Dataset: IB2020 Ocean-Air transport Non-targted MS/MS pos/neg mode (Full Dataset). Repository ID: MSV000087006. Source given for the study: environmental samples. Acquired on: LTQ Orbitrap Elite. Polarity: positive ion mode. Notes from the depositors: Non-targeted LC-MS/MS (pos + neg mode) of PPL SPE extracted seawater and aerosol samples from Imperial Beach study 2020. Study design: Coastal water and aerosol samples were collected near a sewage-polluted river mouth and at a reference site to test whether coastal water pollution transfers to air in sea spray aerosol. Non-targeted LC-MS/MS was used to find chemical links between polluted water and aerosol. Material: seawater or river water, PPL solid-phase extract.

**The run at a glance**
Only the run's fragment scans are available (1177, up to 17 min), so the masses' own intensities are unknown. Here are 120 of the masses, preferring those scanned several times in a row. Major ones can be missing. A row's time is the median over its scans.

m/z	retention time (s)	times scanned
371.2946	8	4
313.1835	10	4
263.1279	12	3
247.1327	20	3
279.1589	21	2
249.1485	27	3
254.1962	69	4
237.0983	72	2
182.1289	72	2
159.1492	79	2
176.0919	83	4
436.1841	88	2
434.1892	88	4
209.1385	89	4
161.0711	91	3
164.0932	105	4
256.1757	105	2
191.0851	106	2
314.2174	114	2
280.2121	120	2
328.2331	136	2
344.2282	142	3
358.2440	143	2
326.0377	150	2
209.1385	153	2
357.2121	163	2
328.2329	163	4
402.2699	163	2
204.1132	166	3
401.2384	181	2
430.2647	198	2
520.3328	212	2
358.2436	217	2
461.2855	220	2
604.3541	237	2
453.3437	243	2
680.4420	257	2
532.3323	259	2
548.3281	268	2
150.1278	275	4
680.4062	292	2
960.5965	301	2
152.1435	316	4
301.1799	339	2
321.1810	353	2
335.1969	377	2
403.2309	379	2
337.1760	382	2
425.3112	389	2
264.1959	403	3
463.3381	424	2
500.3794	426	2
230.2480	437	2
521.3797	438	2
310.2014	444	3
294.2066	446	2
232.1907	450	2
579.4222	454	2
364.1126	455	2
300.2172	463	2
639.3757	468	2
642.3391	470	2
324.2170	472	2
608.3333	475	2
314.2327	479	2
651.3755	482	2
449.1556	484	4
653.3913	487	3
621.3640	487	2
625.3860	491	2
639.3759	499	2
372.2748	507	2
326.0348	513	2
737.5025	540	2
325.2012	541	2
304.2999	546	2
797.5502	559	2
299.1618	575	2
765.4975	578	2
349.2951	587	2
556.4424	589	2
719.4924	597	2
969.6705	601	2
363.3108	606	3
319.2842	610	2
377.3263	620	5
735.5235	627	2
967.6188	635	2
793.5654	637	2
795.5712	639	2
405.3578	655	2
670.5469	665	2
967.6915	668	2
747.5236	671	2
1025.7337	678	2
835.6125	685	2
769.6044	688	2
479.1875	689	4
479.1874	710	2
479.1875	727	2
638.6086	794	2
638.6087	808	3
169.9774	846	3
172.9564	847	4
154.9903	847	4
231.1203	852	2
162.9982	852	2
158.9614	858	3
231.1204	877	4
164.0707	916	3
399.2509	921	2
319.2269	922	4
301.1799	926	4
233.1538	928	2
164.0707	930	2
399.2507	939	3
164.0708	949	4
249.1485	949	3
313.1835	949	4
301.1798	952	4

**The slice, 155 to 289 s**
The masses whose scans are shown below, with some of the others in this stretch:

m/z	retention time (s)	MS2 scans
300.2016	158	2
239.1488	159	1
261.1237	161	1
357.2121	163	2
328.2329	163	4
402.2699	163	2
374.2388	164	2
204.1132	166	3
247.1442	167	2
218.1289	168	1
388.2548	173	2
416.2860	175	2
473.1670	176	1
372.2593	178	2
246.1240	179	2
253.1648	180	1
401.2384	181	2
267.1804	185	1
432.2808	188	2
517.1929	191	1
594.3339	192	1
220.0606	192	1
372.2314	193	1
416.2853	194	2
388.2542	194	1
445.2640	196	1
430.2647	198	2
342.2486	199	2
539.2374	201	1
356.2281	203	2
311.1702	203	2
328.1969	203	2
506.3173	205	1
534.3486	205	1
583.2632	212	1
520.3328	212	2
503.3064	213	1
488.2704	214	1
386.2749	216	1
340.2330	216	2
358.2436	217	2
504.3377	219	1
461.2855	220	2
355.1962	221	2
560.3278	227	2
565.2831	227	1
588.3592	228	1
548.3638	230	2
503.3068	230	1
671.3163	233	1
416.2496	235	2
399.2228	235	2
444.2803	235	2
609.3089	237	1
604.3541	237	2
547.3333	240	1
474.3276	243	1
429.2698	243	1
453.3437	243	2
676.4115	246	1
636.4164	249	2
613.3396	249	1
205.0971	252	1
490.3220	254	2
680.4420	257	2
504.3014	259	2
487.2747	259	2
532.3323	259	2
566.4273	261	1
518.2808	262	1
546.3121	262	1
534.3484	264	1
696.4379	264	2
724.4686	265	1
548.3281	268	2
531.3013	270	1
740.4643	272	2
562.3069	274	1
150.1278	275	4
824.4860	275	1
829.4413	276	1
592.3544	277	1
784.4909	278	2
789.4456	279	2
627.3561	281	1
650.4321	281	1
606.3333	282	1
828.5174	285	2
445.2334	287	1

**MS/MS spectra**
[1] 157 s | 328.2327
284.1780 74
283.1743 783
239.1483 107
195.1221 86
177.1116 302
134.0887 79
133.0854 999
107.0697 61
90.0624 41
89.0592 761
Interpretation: [M+NH4]+ of C14H30O7; best candidate, uncertain: CCOCCOCCOCCOCCOCCOCCO. Likely class: Organooxygen compounds.
Peaks: 89.0592 C4H9O2+; 107.0697 C4H11O3+; 133.0854 C6H13O3+; 177.1116 C8H17O4+; 195.1221 C8H19O5+ (C6H15NO2 lost); 239.1483 C10H23O6+ (C4H11NO lost); 283.1743 C12H27O7+ (C2H7N lost)
Possible structures for C14H30O7 [M+NH4]+ (probability): 0.62 CCOCCOCCOCCOCCOCCOCCO; 0.38 other

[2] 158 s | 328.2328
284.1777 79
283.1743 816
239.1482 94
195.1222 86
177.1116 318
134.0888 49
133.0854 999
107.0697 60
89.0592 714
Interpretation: [M+NH4]+ of C14H30O7; best candidate, uncertain: CCOCCOCCOCCOCCOCCOCCO. Likely class: Organooxygen compounds.
Peaks: 89.0592 C4H9O2+; 107.0697 C4H11O3+; 133.0854 C6H13O3+; 177.1116 C8H17O4+; 195.1222 C8H19O5+ (C6H15NO2 lost); 239.1482 C10H23O6+ (C4H11NO lost); 283.1743 C12H27O7+ (C2H7N lost)
Possible structures for C14H30O7 [M+NH4]+ (probability): 0.63 CCOCCOCCOCCOCCOCCOCCO; 0.37 other

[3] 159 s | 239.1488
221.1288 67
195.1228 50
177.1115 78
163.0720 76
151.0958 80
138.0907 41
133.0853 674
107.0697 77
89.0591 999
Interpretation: [M+H]+ of C10H22O6; best candidate, uncertain: pentaethylene glycol, OCCOCCOCCOCCOCCO. Likely class: Organooxygen compounds.
Peaks: 89.0591 C4H9O2+ (C6H14O4 lost); 107.0697 C4H11O3+ (C6H12O3 lost); 133.0853 C6H13O3+ (C4H10O3 lost); 151.0958 C6H15O4+ (C4H8O2 lost); 177.1115 C8H17O4+ (C2H6O2 lost)
Possible structures for C10H22O6 [M+H]+ (probability): 0.61 pentaethylene glycol, OCCOCCOCCOCCOCCO; 0.39 other

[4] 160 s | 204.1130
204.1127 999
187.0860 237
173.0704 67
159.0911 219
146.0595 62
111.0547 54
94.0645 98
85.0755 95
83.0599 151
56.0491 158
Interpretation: C11H13N3O, seen as [M+H]+. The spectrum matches 4-Aminoantipyrine, Cc1c(N)c(=O)n(-c2ccccc2)n1C (MSI level 2). Belongs to Organoheterocyclic compounds > Azoles.
Peaks: 56.0491 C3H6N+ (C8H8N2O lost); 83.0599 C4H7N2+ (C7H7NO lost); 85.0755 C4H9N2+ (C7H5NO lost); 94.0645 C6H8N+ (C5H6N2O lost); 111.0547 C5H7N2O+ (C6H7N lost); 146.0595 C9H8NO+ (C2H6N2 lost); 159.0911 C10H11N2+ (CH3NO lost); 173.0704 C10H9N2O+ (CH5N lost); 187.0860 C11H11N2O+ (NH3 lost); 204.1127 precursor

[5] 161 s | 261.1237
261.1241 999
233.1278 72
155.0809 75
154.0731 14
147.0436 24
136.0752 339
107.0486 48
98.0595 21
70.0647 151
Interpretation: cyclo(tyrosyl-prolyl), C14H16N2O3, [M+H]+, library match (level 2). SMILES O=C1C(Cc2ccc(O)cc2)N=C(O)C2CCCN12.
Peaks: 70.0647 C4H8N+ pyrrolinium (proline/pyrrolidine immonium); 98.0595 C5H8NO+ (C9H9NO2 lost); 107.0486 C7H7O+ hydroxybenzyl; 136.0752 C8H10NO+ tyrosine immonium; 147.0436 C9H7O2+ (C5H10N2O lost); 155.0809 C7H11N2O2+ (piece *C1N=C(O)C2CCCN2C1=O); 233.1278 C13H17N2O2+ (CO lost); 261.1241 precursor

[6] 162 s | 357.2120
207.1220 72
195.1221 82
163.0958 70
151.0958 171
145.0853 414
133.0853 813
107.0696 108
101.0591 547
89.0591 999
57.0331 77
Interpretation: Likely formula C15H32O9 ([M+H]+, ion C15H33O9+). Likely class: Glycerolipids.
Peaks: 57.0331 C3H5O+; 89.0591 C4H9O2+; 101.0591 C5H9O2+; 107.0696 C4H11O3+; 133.0853 C6H13O3+; 145.0853 C7H13O3+; 151.0958 C6H15O4+; 163.0958 C7H15O4+ (C8H18O5 lost); 195.1221 C8H19O5+ (C7H14O4 lost); 207.1220 C9H19O5+ (C6H14O4 lost)
Possible structures for C15H32O9 [M+H]+ (probability): 0.10 1,3-bis[2-[2-(2-hydroxyethoxy)ethoxy]ethoxy]propan-2-ol, OCCOCCOCCOCC(O)COCCOCCOCCO; 0.07 OCCOCCOCCOCCOCC(O)COCCOCCO (in silico); 0.83 other

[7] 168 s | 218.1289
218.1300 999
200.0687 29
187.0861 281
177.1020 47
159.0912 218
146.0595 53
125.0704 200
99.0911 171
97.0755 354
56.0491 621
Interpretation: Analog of Isopyrin (Cc1c(NC(C)C)c(=O)n(-c2ccccc2)n1C); mass difference -28.0313, -C2H4. That gives C12H15N3O ([M+H]+). Treat the relationship as a lead only.
Peaks: 56.0491 C3H6N+ (C9H10N2O lost); 97.0755 C5H9N2+ (C7H7NO lost); 99.0911 C5H11N2+ (C7H5NO lost); 125.0704 C6H9N2O+ (C6H7N lost); 146.0595 C9H8NO+ (C3H8N2 lost); 159.0912 C10H11N2+ (C2H5NO lost); 177.1020 C10H13N2O+ (C2H3N lost); 187.0861 C11H11N2O+ (CH5N lost); 218.1300 precursor

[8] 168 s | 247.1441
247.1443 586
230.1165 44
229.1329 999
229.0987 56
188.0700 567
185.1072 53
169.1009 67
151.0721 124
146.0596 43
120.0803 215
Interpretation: Ion formula C14H19N2O2+; adduct and structure open.
Peaks: 120.0803 C8H10N+ (C6H9NO2 lost); 146.0596 C9H8NO+ (C5H11NO lost); 169.1009 C13H13+ (CH6N2O2 lost); 185.1072 C12H13N2+ (C2H6O2 lost); 188.0700 C11H10NO2+ (C3H9N lost); 229.1329 C14H17N2O+ (H2O lost); 230.1165 C14H16NO2+ (NH3 lost); 247.1443 precursor

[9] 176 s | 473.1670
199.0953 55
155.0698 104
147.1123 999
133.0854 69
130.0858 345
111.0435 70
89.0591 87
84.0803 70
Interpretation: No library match. Ranked ion formulas (unconfirmed): C22H25N4O8+, score 0.31. Fragments with one fitting formula: 155.0698 C8H11O3+, 147.1123 C6H15N2O2+, 133.0854 C6H13O3+, 130.0858 C6H12NO2+, 111.0435 C6H7O2+, 89.0591 C4H9O2+, 84.0803 C5H10N+.

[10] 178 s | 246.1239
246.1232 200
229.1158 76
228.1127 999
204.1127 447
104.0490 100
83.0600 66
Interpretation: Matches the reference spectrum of 4-Acetamidoantipyrine. Formula C13H15N3O2, ion [M+H]+, structure CC(=O)Nc1c(C)n(C)n(-c2ccccc2)c1=O.
Peaks: 83.0600 C4H7N2+ (C9H9NO2 lost); 104.0490 C7H6N+ (C6H10N2O2 lost); 204.1127 C11H14N3O+ (C2H2O lost); 228.1127 C13H14N3O+ (H2O lost); 246.1232 precursor

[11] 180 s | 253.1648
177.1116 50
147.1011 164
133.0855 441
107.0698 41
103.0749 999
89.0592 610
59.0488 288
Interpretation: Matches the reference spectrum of 2,5,8,11,14-Pentaoxahexadecan-16-ol. Formula C11H24O6, ion [M+H]+, structure COCCOCCOCCOCCOCCO. Stereochemistry is not determined.
Peaks: 59.0488 C3H7O+ (C8H18O5 lost); 89.0592 C4H9O2+ (C7H16O4 lost); 103.0749 C5H11O2+ (piece *CCOCCOC); 133.0855 C6H13O3+ (C5H12O3 lost); 147.1011 C7H15O3+ (piece *CCOCCOCCOC); 177.1116 C8H17O4+ (C3H8O2 lost)

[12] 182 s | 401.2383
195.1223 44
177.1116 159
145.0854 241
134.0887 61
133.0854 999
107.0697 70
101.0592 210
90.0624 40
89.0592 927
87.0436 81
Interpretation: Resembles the [M+H]+ spectrum of Nonaethylene glycol (OCCOCCOCCOCCOCCOCCOCCOCCOCCO, m/z 415.2538); the precursor differs by -CH2. So [M+H]+ of C17H36O10. The scaffold is a hypothesis.
Peaks: 87.0436 C4H7O2+; 89.0592 C4H9O2+; 107.0697 C4H11O3+; 133.0854 C6H13O3+; 177.1116 C8H17O4+; 195.1223 C8H19O5+

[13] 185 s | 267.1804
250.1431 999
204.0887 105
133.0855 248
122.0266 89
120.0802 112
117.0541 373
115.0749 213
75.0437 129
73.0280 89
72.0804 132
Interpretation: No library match. Formula: undetermined. Fragments with one fitting formula: 133.0855 C6H13O3+, 120.0802 C8H10N+, 75.0437 C3H7O2+, 72.0804 C4H10N+. Often a marker: 133.0855 (polyethylene glycol unit); isomers are possible.

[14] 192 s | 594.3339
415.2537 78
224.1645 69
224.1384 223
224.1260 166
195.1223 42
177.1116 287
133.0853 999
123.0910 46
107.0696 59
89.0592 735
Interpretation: Likely formula C24H48O15 ([M+NH4]+, ion C24H52NO15+).
Peaks: 89.0592 C4H9O2+; 107.0696 C4H11O3+; 133.0853 C6H13O3+; 177.1116 C8H17O4+; 195.1223 C8H19O5+
Possible structures for C24H48O15 [M+NH4]+ (probability): 0.21 OCCOCCOCCOCCOCCOCCOCCOCCOCCOC1OC(CO)C(O)C(O)C1O (in silico); 0.79 other

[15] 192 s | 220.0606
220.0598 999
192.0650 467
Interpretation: Likely formula C11H9NO4 ([M+H]+, ion C11H10NO4+). Likely class: Quinolines and derivatives.
Peaks: 192.0650 C10H10NO3+ (CO lost); 220.0598 precursor
Possible structures for C11H9NO4 [M+H]+ (probability): 0.42 4-hydroxy-8-methoxyquinoline-2-carboxylic acid, COc1cccc2c(O)cc(C(=O)O)nc12; 0.04 COc1cc(C(=O)O)nc2c(O)cccc12; 0.04 7-Methoxy-4-oxo-1,4-dihydroquinoline-2-carboxylic acid, COc1ccc2c(=O)cc(C(=O)O)[nH]c2c1; 0.03 6-Methoxykynurenic acid, COc1ccc2[nH]c(C(=O)O)cc(=O)c2c1; 0.47 other

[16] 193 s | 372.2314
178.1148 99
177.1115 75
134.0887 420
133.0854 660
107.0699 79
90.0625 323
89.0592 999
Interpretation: [M+H]+ of C16H34O9; best candidate, uncertain: Octaethylene glycol, OCCOCCOCCOCCOCCOCCOCCOCCO. What was isolated is the M+1 isotope of that ion.

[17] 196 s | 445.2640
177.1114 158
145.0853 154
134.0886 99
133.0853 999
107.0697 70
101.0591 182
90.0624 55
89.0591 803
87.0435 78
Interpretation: Likely formula C19H40O11 ([M+H]+, ion C19H41O11+).
Peaks: 87.0435 C4H7O2+; 89.0591 C4H9O2+; 101.0591 C5H9O2+; 107.0697 C4H11O3+; 133.0853 C6H13O3+; 145.0853 C7H13O3+; 177.1114 C8H17O4+

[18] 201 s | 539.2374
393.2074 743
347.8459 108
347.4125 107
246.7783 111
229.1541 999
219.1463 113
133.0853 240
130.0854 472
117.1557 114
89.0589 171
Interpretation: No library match. Formula: undetermined. Fragments with one fitting formula: 133.0853 C6H13O3+, 130.0854 C6H12NO2+, 89.0589 C4H9O2+. Often a marker: 133.0853 (polyethylene glycol unit), 89.0589 (polyethylene glycol unit); isomers are possible.

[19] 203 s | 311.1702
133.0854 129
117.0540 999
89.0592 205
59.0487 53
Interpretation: Ion formula C13H27O8+; adduct and structure open. Likely class: Carboxylic acids and derivatives.
Peaks: 59.0487 C3H7O+; 89.0592 C4H9O2+; 117.0540 C5H9O3+ (C8H18O5 lost); 133.0854 C6H13O3+ (C7H14O5 lost)

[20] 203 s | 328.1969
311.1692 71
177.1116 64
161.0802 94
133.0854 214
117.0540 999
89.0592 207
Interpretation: [M+NH4]+ of C13H26O8, probably COC(=O)COCCOCCOCCOCCOCCO. Likely class: Carboxylic acids and derivatives.
Peaks: 89.0592 C4H9O2+ (piece *CCOCCO); 117.0540 C5H9O3+; 133.0854 C6H13O3+ (piece *CCOCCOCCO); 161.0802 C7H13O4+; 177.1116 C8H17O4+ (piece *CCOCCOCCOCCO); 311.1692 C13H27O8+ (NH3 lost)
Possible structures for C13H26O8 [M+NH4]+ (probability): 0.73 COC(=O)COCCOCCOCCOCCOCCO; 0.27 other

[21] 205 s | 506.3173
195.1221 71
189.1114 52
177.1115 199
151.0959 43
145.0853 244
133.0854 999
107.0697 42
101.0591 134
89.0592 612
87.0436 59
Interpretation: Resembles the [M+NH4]+ spectrum of undecaethylene glycol (OCCOCCOCCOCCOCCOCCOCCOCCOCCOCCOCCO, m/z 520.3328); the precursor differs by -CH2. Formula C21H44O12, [M+NH4]+. Treat the relationship as a lead only.
Peaks: 87.0436 C4H7O2+; 89.0592 C4H9O2+; 133.0854 C6H13O3+; 177.1115 C8H17O4+

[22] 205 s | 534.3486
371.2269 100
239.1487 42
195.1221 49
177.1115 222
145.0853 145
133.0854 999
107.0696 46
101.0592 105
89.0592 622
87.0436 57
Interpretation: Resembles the [M+NH4]+ spectrum of undecaethylene glycol (OCCOCCOCCOCCOCCOCCOCCOCCOCCOCCOCCO, m/z 520.3328); the precursor differs by +CH2. So [M+NH4]+ of C23H48O12. Probably one more CH2 (methylated form or homolog); the site is not known. The formula is firmer than the structure.
Peaks: 87.0436 C4H7O2+; 89.0592 C4H9O2+; 101.0592 C5H9O2+; 133.0854 C6H13O3+; 145.0853 C7H13O3+; 177.1115 C8H17O4+

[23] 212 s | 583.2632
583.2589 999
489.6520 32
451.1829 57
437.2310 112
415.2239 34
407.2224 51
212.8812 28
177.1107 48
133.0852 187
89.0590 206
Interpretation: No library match. Ranked ion formulas (unconfirmed): C29H40N2NaO9+, score 0.14. Fragments with one fitting formula: 133.0852 C6H13O3+, 89.0590 C4H9O2+. Often a marker: 133.0852 (polyethylene glycol unit), 89.0590 (polyethylene glycol unit); isomers are possible.

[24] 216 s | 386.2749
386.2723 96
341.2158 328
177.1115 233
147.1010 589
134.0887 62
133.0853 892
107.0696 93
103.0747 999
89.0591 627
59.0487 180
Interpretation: Ion formula probably C17H40NO8+.
Peaks: 59.0487 C3H7O+; 89.0591 C4H9O2+; 103.0747 C5H11O2+; 107.0696 C4H11O3+; 133.0853 C6H13O3+; 147.1010 C7H15O3+; 177.1115 C8H17O4+; 341.2158 C15H33O8+ (C2H7N lost); 386.2723 precursor

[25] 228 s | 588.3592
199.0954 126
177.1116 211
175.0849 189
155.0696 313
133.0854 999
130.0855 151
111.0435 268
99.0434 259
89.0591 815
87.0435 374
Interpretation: Likely formula C26H50O13 ([M+NH4]+, ion C26H54NO13+).
Peaks: 87.0435 C4H7O2+; 89.0591 C4H9O2+; 99.0434 C5H7O2+; 111.0435 C6H7O2+; 133.0854 C6H13O3+; 155.0696 C8H11O3+; 177.1116 C8H17O4+; 199.0954 C10H15O4+

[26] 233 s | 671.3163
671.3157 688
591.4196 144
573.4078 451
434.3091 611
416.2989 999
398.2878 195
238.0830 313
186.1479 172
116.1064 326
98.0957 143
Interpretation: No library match. Formula: undetermined. Fragments with one fitting formula: 116.1064 C6H14NO+, 98.0957 C6H12N+.

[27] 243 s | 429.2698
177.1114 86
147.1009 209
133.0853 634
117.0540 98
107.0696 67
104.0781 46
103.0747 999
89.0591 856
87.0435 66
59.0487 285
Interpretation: [M+H]+ of C19H40O10, probably nonaethylene glycol monomethyl ether, COCCOCCOCCOCCOCCOCCOCCOCCOCCO. Likely class: Organooxygen compounds.
Peaks: 59.0487 C3H7O+; 87.0435 C4H7O2+; 89.0591 C4H9O2+; 103.0747 C5H11O2+ (piece *CCOCCOC); 107.0696 C4H11O3+ (piece *OCCOCCO); 117.0540 C5H9O3+; 133.0853 C6H13O3+; 147.1009 C7H15O3+ (piece *CCOCCOCCOC); 177.1114 C8H17O4+
Possible structures for C19H40O10 [M+H]+ (probability): 0.75 nonaethylene glycol monomethyl ether, COCCOCCOCCOCCOCCOCCOCCOCCOCCO; 0.25 other

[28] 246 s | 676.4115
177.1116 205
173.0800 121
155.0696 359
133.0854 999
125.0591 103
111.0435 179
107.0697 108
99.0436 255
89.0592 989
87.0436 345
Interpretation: Ion formula probably C30H62NO15+.
Peaks: 87.0436 C4H7O2+; 89.0592 C4H9O2+; 99.0436 C5H7O2+; 107.0697 C4H11O3+; 111.0435 C6H7O2+; 125.0591 C7H9O2+; 133.0854 C6H13O3+; 155.0696 C8H11O3+; 173.0800 C8H13O4+; 177.1116 C8H17O4+
Possible structures for C30H58O15 [M+NH4]+ (probability): 0.12 CCOCCOCCOCCOCCOCCOC1COC2C(OCCOCCOCCOCCOCCOCCO)COC12 (in silico); 0.88 other

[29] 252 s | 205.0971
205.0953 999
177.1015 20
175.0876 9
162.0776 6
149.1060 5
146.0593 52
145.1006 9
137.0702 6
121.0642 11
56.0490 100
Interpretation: [M+H]+ of C11H12N2O2, probably 4-hydroxyantipyrine, Cc1c(O)c(=O)n(-c2ccccc2)n1C.
Peaks: 56.0490 C3H6N+ (C8H7NO2 lost); 121.0642 C8H9O+ (C3H4N2O lost); 137.0702 C7H9N2O+ (C4H4O lost); 146.0593 C9H8NO+ (C2H5NO lost); 149.1060 C9H13N2+ (C2O2 lost); 177.1015 C10H13N2O+ (CO lost); 205.0953 precursor
Possible structures for C11H12N2O2 [M+H]+ (probability): 0.84 4-hydroxyantipyrine, Cc1c(O)c(=O)n(-c2ccccc2)n1C; 0.16 other

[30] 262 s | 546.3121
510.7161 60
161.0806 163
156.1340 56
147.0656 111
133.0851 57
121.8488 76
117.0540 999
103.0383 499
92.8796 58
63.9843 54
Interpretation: Likely formula C23H44O13 ([M+NH4]+, ion C23H48NO13+). Likely class: Carboxylic acids and derivatives. This scan alone may not settle the call.
Peaks: 103.0383 C4H7O3+; 117.0540 C5H9O3+; 133.0851 C6H13O3+; 161.0806 C7H13O4+
Possible structures for C23H44O13 [M+NH4]+ (probability): 0.30 COC(=O)CCOCCOCCOCCOCCOCCOCCOCCOCCOCC(=O)OC; 0.08 COC(=O)CCOCCOCCOCCOCCOCCOCCOCCOCCOCCC(=O)O; 0.04 COC(=O)COCCOCCOCCOCCOCCOCCOCCOCCOCCOC(C)=O; 0.03 O=CCOCCOCCOCCOCCOCCOCCOCCOCCOCCOCCC(=O)O; 0.55 other

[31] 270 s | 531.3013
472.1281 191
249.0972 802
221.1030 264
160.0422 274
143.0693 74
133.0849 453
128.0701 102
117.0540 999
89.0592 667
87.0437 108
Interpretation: Likely formula C23H46O13 ([M+H]+, ion C23H47O13+).
Peaks: 87.0437 C4H7O2+; 89.0592 C4H9O2+; 117.0540 C5H9O3+; 133.0849 C6H13O3+; 143.0693 C7H11O3+
Possible structures for C23H46O13 [M+H]+ (probability): 0.34 O=C(O)CCOCCOCCOCCOCCOCCOCCOCCOCCOCCOCCO; 0.05 CC(OCCOCCOCCOCCOCCOCCOCCOCCOCCOCCO)C(=O)O; 0.61 other

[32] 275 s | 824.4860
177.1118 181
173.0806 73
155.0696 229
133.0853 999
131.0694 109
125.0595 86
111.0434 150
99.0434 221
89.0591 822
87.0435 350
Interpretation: Ion formula probably C36H74NO19+.
Peaks: 87.0435 C4H7O2+; 89.0591 C4H9O2+; 99.0434 C5H7O2+; 111.0434 C6H7O2+; 125.0595 C7H9O2+; 131.0694 C6H11O3+; 133.0853 C6H13O3+; 155.0696 C8H11O3+; 173.0806 C8H13O4+; 177.1118 C8H17O4+
Possible structures for C36H70O19 [M+NH4]+ (probability): 0.09 OCCOCCOCCOCCOCCOCCOCCOCCOC1COC2C(OCCOCCOCCOCCOCCOCCOCCO)COC12 (in silico); 0.03 OCCOCCOCCOCCOCCOCCOCCOCCOCCOC1COC2C(OCCOCCOCCOCCOCCOCCO)COC12 (in silico); 0.88 other

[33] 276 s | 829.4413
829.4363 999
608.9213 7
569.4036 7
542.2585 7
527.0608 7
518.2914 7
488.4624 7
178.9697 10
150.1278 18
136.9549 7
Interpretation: Ion formula probably C36H70NaO19+. This scan alone may not settle the call.

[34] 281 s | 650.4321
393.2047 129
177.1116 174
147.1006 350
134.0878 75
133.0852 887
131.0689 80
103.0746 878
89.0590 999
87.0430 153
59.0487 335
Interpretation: Likely formula C29H60O14 ([M+NH4]+, ion C29H64NO14+).
Peaks: 59.0487 C3H7O+; 87.0430 C4H7O2+; 89.0590 C4H9O2+; 103.0746 C5H11O2+; 131.0689 C6H11O3+; 133.0852 C6H13O3+; 147.1006 C7H15O3+; 177.1116 C8H17O4+

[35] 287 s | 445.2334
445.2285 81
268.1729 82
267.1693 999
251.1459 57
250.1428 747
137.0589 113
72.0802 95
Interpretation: [M+H]+ of C24H32N2O6; best candidate, uncertain: JBIR-94, COc1cc(CCC(=O)NCCCCNC(=O)CCc2ccc(O)c(OC)c2)ccc1O. Likely class: Phenols.
Peaks: 72.0802 C4H10N+; 137.0589 C8H9O2+; 250.1428 C14H20NO3+ (C10H13NO3 lost); 267.1693 C14H23N2O3+ (C10H10O3 lost); 445.2285 precursor
Possible structures for C24H32N2O6 [M+H]+ (probability): 0.69 JBIR-94, COc1cc(CCC(=O)NCCCCNC(=O)CCc2ccc(O)c(OC)c2)ccc1O; 0.31 other

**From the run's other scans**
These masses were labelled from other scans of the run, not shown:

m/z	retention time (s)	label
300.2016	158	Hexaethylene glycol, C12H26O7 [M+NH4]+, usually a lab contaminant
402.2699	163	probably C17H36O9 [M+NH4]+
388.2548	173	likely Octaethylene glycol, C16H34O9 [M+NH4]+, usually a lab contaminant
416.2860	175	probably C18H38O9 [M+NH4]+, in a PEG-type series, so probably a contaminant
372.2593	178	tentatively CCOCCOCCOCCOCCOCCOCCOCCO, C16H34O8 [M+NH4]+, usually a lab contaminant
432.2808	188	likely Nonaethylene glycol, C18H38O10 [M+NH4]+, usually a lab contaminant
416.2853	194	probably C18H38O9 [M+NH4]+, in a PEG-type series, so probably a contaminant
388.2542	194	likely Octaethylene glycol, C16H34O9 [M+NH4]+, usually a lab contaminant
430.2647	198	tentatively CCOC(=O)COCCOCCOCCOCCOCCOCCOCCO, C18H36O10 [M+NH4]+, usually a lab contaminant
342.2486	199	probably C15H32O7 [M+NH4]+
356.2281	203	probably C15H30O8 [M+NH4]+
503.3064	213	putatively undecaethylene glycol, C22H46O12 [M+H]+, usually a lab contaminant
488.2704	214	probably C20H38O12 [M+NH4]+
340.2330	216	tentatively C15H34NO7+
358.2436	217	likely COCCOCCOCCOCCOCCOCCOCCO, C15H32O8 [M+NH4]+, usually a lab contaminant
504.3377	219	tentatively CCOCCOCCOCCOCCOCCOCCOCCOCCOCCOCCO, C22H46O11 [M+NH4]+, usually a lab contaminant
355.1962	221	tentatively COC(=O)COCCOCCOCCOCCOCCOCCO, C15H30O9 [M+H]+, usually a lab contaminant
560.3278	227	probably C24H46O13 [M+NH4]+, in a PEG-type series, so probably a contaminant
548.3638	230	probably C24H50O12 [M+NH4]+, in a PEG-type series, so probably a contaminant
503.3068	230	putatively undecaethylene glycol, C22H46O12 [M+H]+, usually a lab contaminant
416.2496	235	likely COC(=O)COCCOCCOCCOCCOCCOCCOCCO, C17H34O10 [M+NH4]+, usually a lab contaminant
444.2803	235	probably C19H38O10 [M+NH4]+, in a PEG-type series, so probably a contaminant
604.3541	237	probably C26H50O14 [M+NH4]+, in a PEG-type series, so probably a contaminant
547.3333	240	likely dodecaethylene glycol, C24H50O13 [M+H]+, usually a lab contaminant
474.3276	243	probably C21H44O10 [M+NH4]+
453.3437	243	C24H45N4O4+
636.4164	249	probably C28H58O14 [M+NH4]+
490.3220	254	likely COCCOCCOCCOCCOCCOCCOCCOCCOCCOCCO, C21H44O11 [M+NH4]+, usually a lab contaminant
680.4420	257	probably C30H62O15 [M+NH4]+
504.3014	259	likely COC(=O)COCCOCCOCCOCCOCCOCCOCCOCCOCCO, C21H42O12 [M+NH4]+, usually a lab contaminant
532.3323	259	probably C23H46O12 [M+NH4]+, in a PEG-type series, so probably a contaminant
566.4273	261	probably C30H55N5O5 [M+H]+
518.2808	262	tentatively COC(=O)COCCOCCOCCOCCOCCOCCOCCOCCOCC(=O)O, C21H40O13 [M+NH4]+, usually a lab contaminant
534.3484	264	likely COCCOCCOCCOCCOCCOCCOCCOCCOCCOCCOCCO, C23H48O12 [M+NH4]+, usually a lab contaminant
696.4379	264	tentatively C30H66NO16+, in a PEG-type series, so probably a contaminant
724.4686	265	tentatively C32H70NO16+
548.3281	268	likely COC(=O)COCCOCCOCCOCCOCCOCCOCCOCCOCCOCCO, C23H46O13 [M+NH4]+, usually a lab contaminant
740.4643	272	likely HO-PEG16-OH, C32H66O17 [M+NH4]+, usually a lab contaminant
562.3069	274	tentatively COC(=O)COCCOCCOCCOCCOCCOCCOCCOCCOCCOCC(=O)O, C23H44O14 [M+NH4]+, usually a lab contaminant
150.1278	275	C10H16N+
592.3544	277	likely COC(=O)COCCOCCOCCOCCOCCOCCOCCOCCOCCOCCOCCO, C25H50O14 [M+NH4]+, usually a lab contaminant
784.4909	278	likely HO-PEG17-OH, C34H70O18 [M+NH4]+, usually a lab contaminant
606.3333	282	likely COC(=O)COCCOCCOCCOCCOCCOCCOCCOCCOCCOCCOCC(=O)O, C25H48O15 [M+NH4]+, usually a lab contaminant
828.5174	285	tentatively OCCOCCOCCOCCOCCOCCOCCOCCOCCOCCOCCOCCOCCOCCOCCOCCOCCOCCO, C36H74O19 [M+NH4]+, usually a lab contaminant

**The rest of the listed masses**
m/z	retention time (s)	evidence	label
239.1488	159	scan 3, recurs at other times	tentatively pentaethylene glycol, C10H22O6 [M+H]+, usually a lab contaminant (perhaps background, or a peak's tail)
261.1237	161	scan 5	putatively cyclo(tyrosyl-prolyl), C14H16N2O3 [M+H]+
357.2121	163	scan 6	probably C15H32O9 [M+H]+, in a PEG-type series, so probably a contaminant
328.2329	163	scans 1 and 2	tentatively CCOCCOCCOCCOCCOCCOCCO, C14H30O7 [M+NH4]+, usually a lab contaminant
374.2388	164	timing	probably [M+NH4]+ of the molecule that gives 357.2121 (C15H32O9), in a PEG-type series, so probably a contaminant
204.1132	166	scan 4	putatively 4-Aminoantipyrine, C11H13N3O [M+H]+
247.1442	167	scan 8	C14H19N2O2+
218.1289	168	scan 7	probably C12H15N3O [M+H]+
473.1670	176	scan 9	unassigned
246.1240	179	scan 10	putatively 4-Acetamidoantipyrine, C13H15N3O2 [M+H]+
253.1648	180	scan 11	putatively 2,5,8,11,14-Pentaoxahexadecan-16-ol, C11H24O6 [M+H]+, usually a lab contaminant
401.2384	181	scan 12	probably C17H36O10 [M+H]+, in a PEG-type series, so probably a contaminant
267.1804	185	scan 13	unassigned
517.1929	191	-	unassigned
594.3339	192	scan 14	probably C24H48O15 [M+NH4]+
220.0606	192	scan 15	probably C11H9NO4 [M+H]+
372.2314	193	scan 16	perhaps an isotope peak of C16H35O9+
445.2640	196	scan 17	probably C19H40O11 [M+H]+, in a PEG-type series, so probably a contaminant
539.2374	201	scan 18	unassigned
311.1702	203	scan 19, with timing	probably [M+H]+ of the molecule that gives 328.1969 (likely COC(=O)COCCOCCOCCOCCOCCO), usually a lab contaminant
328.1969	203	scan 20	likely COC(=O)COCCOCCOCCOCCOCCO, C13H26O8 [M+NH4]+, usually a lab contaminant
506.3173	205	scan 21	probably C21H44O12 [M+NH4]+
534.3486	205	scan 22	probably C23H48O12 [M+NH4]+
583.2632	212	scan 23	unassigned
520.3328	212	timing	probably [M+NH4]+ of the molecule that gives 503.3064 (putatively undecaethylene glycol), usually a lab contaminant
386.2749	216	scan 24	tentatively C17H40NO8+
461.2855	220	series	probably a PEG-type polymer or detergent, in a series with steps of C2H4O
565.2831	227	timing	probably [M+Na]+ of the molecule that gives 560.3278 (C24H46O13), in a PEG-type series, so probably a contaminant
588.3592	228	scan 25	probably C26H50O13 [M+NH4]+
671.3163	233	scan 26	unassigned
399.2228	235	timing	probably [M+H]+ of the molecule that gives 416.2496 (likely COC(=O)COCCOCCOCCOCCOCCOCCOCCO), usually a lab contaminant
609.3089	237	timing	probably [M+Na]+ of the molecule that gives 604.3541 (C26H50O14), in a PEG-type series, so probably a contaminant
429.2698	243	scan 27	likely nonaethylene glycol monomethyl ether, C19H40O10 [M+H]+, usually a lab contaminant
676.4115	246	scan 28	tentatively C30H62NO15+
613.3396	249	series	probably a PEG-type polymer or detergent, in a series with steps of C2H4O
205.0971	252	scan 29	likely 4-hydroxyantipyrine, C11H12N2O2 [M+H]+
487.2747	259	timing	probably [M+H]+ of the molecule that gives 504.3014 (likely COC(=O)COCCOCCOCCOCCOCCOCCOCCOCCOCCO), usually a lab contaminant
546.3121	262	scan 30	probably C23H44O13 [M+NH4]+
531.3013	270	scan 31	probably C23H46O13 [M+H]+, in a PEG-type series, so probably a contaminant
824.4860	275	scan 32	tentatively C36H74NO19+
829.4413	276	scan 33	tentatively C36H70NaO19+
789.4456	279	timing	probably [M+Na]+ of the molecule that gives 784.4909 (likely HO-PEG17-OH), usually a lab contaminant
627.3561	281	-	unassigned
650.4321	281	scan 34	probably C29H60O14 [M+NH4]+
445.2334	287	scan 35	tentatively JBIR-94, C24H32N2O6 [M+H]+

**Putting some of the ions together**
- At 163 s, 2 masses probably come from one molecule, C15H32O9, in a PEG-type series, so probably a contaminant: 357.2121 [M+H]+ and 374.2388 [M+NH4]+.
- At 203 s, 2 masses probably come from one molecule, likely COC(=O)COCCOCCOCCOCCOCCO (C13H26O8), usually a lab contaminant: 328.1969 [M+NH4]+ and 311.1702 [M+H]+.
- At 213 s, 2 masses probably come from one molecule, putatively undecaethylene glycol (C22H46O12), usually a lab contaminant: 503.3064 [M+H]+ and 520.3328 [M+NH4]+.
- At 227 s, 2 masses probably come from one molecule, C24H46O13, in a PEG-type series, so probably a contaminant: 560.3278 [M+NH4]+ and 565.2831 [M+Na]+.
- At 235 s, 2 masses probably come from one molecule, likely COC(=O)COCCOCCOCCOCCOCCOCCOCCO (C17H34O10), usually a lab contaminant: 416.2496 [M+NH4]+ and 399.2228 [M+H]+.
- At 237 s, 2 masses probably come from one molecule, C26H50O14, in a PEG-type series, so probably a contaminant: 604.3541 [M+NH4]+ and 609.3089 [M+Na]+.
- At 259 s, 2 masses probably come from one molecule, likely COC(=O)COCCOCCOCCOCCOCCOCCOCCOCCOCCO (C21H42O12), usually a lab contaminant: 504.3014 [M+NH4]+ and 487.2747 [M+H]+.
- At 278 s, 2 masses probably come from one molecule, likely HO-PEG17-OH (C34H70O18), usually a lab contaminant: 784.4909 [M+NH4]+ and 789.4456 [M+Na]+.